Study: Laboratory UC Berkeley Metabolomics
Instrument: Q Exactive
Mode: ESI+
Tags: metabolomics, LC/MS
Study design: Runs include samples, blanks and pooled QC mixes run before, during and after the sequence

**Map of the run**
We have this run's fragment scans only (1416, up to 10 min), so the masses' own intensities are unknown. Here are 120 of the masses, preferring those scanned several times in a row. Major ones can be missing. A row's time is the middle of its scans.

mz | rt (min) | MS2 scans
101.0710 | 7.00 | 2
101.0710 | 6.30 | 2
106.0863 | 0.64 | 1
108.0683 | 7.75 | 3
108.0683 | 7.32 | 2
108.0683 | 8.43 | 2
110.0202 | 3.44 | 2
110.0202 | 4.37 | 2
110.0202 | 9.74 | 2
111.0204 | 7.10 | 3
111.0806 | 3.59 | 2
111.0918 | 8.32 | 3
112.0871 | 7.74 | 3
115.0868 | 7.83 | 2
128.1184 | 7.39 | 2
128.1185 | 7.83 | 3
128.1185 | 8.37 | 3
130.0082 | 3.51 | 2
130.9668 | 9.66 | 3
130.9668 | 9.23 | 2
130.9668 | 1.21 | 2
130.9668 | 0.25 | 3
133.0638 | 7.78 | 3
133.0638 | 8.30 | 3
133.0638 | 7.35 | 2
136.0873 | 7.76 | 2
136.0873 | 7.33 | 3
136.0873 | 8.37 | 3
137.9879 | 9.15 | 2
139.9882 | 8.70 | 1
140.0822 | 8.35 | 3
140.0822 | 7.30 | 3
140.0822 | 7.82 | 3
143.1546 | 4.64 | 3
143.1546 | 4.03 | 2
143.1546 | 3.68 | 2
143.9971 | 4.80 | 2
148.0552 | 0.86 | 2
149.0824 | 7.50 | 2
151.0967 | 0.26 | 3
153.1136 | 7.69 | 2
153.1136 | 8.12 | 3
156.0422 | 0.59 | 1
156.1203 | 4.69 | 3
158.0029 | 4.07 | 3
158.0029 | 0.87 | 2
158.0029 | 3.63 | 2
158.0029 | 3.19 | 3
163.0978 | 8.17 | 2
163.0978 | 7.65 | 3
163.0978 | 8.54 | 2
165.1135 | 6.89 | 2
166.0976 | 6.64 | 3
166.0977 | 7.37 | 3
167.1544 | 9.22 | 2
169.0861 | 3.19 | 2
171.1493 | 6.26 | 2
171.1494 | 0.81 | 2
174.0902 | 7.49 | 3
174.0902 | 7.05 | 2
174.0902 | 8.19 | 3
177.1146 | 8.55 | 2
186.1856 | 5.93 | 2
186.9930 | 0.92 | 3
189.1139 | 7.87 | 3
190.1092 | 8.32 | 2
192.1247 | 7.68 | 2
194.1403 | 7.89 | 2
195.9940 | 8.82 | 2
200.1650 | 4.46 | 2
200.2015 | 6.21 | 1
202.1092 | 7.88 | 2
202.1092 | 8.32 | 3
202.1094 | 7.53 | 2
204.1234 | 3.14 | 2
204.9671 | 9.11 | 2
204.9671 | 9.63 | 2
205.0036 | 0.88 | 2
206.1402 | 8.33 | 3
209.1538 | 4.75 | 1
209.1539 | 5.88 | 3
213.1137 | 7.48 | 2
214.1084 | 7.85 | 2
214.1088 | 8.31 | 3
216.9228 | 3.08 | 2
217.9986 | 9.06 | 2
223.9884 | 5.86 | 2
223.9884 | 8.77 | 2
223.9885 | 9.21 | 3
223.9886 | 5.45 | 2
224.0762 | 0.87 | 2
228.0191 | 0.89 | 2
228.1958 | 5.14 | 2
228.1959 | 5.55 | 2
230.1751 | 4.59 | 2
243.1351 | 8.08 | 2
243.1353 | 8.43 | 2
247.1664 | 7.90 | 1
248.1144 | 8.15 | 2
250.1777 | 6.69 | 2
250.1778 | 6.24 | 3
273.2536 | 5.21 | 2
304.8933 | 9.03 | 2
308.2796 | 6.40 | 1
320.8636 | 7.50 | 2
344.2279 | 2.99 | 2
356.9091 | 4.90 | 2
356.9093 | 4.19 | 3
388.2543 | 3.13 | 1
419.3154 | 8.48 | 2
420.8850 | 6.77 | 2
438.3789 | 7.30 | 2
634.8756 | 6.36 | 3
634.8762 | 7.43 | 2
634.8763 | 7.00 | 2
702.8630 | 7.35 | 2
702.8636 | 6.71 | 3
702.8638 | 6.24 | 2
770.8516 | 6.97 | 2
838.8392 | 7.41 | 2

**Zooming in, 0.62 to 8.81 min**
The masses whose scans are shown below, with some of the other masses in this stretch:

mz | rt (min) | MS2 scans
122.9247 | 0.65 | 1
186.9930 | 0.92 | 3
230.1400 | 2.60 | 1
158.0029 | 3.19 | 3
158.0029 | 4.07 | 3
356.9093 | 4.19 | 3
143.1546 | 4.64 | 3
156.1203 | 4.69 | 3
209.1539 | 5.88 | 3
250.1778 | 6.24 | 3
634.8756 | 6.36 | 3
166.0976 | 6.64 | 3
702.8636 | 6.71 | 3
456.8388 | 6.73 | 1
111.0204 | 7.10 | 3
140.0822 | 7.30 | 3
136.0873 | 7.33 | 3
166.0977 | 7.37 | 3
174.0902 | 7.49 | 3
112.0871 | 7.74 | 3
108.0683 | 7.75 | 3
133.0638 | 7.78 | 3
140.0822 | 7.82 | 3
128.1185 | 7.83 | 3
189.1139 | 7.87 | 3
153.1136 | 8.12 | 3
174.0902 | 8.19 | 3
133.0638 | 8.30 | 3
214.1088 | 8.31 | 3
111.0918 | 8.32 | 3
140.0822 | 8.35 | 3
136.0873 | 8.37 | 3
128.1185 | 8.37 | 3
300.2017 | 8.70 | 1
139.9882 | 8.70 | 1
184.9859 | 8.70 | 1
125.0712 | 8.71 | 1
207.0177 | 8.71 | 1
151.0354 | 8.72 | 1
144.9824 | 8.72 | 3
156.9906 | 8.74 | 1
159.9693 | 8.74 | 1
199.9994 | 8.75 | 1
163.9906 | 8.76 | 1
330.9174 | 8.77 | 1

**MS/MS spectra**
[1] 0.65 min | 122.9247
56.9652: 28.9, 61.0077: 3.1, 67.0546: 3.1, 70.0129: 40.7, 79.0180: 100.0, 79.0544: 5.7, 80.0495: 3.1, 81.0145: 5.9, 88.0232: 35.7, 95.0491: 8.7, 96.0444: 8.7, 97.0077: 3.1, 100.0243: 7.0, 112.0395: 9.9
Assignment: Not annotated.

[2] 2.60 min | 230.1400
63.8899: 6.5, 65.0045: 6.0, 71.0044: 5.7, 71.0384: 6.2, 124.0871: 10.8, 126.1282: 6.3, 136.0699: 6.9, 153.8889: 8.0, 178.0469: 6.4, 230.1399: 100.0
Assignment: Ion formula probably C12H16N5+. Another ion of the same compound would help confirm this.

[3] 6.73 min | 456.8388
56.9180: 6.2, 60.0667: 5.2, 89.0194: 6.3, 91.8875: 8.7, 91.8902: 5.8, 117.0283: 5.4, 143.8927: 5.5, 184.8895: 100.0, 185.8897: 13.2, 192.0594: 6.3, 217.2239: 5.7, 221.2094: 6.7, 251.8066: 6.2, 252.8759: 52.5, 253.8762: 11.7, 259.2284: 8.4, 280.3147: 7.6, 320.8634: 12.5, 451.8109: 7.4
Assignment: Likely inorganic or metal-containing ion.

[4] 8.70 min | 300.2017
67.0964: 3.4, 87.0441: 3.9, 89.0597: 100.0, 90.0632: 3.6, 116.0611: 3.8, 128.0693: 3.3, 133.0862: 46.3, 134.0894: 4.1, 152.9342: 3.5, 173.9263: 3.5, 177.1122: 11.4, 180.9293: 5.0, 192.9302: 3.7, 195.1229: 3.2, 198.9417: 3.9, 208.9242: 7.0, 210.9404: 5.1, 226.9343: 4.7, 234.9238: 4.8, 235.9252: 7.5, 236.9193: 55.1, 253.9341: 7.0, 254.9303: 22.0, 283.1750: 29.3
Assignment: Ion formula probably C12H30NO7+. This scan alone may not settle the call.
Possible structures for C12H26O7 [M+NH4]+ (probability): Hexaethylene glycol, OCCOCCOCCOCCOCCOCCO (24%); not listed (76%)
Annotated peaks: 89.0597 = C4H9O2+; 133.0862 = C6H13O3+; 283.1750 = C12H27O7+

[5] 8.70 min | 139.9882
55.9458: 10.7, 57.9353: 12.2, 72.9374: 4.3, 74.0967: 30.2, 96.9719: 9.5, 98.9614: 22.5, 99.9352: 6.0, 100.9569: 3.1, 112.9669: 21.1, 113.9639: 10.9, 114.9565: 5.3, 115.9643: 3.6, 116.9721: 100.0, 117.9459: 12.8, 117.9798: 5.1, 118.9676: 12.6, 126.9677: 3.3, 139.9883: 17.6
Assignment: Likely inorganic or metal-containing ion.

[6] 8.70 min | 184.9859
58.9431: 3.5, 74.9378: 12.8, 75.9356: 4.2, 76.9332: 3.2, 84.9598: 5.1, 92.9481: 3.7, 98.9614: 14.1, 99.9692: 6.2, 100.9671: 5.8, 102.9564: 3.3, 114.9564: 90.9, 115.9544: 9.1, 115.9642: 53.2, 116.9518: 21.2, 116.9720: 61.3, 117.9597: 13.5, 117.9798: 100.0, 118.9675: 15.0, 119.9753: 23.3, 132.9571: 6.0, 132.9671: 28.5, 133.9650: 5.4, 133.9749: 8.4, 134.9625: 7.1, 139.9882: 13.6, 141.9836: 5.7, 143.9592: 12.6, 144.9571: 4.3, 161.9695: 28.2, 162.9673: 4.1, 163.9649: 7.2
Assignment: Likely inorganic or metal-containing ion.

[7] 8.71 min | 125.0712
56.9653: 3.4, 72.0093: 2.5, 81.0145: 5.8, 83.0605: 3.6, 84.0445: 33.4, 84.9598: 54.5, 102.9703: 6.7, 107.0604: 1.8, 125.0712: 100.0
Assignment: Ion formula probably C6H9N2O+.

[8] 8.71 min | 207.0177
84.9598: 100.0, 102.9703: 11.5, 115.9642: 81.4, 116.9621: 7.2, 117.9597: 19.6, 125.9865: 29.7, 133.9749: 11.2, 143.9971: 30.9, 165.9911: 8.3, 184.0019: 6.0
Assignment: Likely inorganic or metal-containing ion.

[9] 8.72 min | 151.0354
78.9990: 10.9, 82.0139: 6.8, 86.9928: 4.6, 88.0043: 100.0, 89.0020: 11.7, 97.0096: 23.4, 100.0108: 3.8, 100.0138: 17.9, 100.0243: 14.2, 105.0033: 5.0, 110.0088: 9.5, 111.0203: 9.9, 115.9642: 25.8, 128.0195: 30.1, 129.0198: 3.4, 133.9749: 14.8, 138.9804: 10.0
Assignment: Probably not a sample metabolite as such: magnesium adduct ion, MgC5H7N2O2+. This scan alone may not settle the call.

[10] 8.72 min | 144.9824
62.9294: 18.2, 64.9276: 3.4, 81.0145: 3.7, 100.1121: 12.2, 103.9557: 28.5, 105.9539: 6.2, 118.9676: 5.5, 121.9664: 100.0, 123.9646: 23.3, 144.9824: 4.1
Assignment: Likely inorganic or metal-containing ion.

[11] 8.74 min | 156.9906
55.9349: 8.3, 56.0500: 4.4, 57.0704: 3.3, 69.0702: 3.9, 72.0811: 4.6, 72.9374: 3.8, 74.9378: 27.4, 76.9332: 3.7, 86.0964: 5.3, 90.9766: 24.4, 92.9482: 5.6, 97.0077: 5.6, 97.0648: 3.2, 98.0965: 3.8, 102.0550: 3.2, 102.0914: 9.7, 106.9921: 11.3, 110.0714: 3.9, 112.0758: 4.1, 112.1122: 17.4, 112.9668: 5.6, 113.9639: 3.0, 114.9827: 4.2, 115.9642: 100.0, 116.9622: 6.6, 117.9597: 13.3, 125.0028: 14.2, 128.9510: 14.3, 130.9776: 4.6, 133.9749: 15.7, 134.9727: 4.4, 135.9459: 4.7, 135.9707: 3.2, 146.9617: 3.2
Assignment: Likely inorganic or metal-containing ion. This scan alone may not settle the call.

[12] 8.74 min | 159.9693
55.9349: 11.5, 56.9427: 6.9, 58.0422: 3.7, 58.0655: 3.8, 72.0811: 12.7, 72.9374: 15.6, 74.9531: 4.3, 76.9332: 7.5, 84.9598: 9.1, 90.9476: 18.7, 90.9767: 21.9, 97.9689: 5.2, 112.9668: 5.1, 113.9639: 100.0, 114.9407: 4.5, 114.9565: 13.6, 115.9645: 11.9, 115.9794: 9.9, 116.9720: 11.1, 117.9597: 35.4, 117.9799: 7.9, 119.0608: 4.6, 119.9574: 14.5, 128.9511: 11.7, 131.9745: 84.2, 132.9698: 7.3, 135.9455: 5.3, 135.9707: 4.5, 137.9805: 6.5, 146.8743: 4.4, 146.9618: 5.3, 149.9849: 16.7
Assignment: Likely inorganic or metal-containing ion.

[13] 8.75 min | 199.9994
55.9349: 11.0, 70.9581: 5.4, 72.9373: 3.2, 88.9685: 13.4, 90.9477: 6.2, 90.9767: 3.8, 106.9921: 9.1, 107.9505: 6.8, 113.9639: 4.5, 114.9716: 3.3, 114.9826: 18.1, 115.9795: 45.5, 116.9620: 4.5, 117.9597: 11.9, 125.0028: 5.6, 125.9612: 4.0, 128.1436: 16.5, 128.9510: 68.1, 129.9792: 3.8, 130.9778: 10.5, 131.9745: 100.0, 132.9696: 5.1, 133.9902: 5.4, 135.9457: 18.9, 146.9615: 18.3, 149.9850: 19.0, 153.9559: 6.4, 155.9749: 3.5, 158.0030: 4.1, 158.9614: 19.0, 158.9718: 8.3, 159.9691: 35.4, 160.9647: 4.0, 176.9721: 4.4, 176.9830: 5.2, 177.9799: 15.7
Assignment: Likely inorganic or metal-containing ion.

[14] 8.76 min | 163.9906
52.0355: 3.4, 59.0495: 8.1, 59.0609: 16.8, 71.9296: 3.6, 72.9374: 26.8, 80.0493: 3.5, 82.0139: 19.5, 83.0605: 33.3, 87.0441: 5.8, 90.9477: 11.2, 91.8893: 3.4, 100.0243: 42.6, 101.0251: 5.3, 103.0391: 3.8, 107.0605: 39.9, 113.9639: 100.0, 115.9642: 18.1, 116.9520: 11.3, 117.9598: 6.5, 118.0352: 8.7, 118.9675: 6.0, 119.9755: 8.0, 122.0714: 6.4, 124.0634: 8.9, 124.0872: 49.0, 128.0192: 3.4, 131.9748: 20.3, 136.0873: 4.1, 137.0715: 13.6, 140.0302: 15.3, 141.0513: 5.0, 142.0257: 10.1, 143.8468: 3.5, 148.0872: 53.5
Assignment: Probably not a sample metabolite as such: iron adduct ion, FeC5H6N3+.

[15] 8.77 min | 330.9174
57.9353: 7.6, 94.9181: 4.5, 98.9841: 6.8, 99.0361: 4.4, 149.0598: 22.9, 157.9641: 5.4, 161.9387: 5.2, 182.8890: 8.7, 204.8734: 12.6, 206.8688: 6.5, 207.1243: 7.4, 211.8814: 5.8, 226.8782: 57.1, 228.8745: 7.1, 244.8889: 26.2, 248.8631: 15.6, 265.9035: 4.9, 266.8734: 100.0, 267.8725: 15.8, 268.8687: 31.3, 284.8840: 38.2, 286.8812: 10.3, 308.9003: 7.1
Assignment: Likely inorganic or metal-containing ion.

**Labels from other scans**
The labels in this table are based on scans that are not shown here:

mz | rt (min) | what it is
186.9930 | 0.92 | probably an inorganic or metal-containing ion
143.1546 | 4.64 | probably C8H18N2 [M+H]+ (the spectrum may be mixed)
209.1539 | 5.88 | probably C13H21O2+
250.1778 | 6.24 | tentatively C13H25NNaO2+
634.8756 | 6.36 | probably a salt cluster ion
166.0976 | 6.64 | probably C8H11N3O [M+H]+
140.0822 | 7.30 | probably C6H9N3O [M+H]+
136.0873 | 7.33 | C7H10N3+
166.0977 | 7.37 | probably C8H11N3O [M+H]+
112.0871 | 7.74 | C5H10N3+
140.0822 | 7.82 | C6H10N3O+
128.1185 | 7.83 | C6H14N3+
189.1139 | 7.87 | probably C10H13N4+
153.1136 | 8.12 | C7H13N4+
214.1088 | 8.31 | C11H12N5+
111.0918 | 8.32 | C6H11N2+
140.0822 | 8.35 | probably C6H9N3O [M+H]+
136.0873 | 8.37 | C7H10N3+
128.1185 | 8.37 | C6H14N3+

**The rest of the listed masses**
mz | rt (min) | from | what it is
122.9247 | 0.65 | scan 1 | not assigned
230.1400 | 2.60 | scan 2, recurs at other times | tentatively C12H16N5+ (perhaps background, or a peak's tail)
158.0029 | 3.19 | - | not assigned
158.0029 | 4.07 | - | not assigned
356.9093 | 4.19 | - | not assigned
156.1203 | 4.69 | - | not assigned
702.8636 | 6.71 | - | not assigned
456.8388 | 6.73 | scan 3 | probably an inorganic or metal-containing ion
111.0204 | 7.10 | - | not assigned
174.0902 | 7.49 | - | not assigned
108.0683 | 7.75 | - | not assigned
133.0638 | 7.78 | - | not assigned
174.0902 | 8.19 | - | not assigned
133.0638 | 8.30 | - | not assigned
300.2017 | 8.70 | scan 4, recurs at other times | tentatively C12H30NO7+ (perhaps background, or a peak's tail)
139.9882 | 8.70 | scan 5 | probably an inorganic or metal-containing ion
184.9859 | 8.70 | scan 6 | probably an inorganic or metal-containing ion
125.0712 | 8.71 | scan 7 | tentatively C6H9N2O+
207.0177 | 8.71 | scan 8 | probably an inorganic or metal-containing ion
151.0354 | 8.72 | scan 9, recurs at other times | probably a magnesium adduct ion (perhaps background, or a peak's tail)
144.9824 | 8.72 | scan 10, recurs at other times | probably an inorganic or metal-containing ion (perhaps background, or a peak's tail)
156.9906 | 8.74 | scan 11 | probably an inorganic or metal-containing ion
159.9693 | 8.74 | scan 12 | probably an inorganic or metal-containing ion
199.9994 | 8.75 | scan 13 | probably an inorganic or metal-containing ion
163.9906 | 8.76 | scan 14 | probably an iron adduct ion
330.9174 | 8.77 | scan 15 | probably an inorganic or metal-containing ion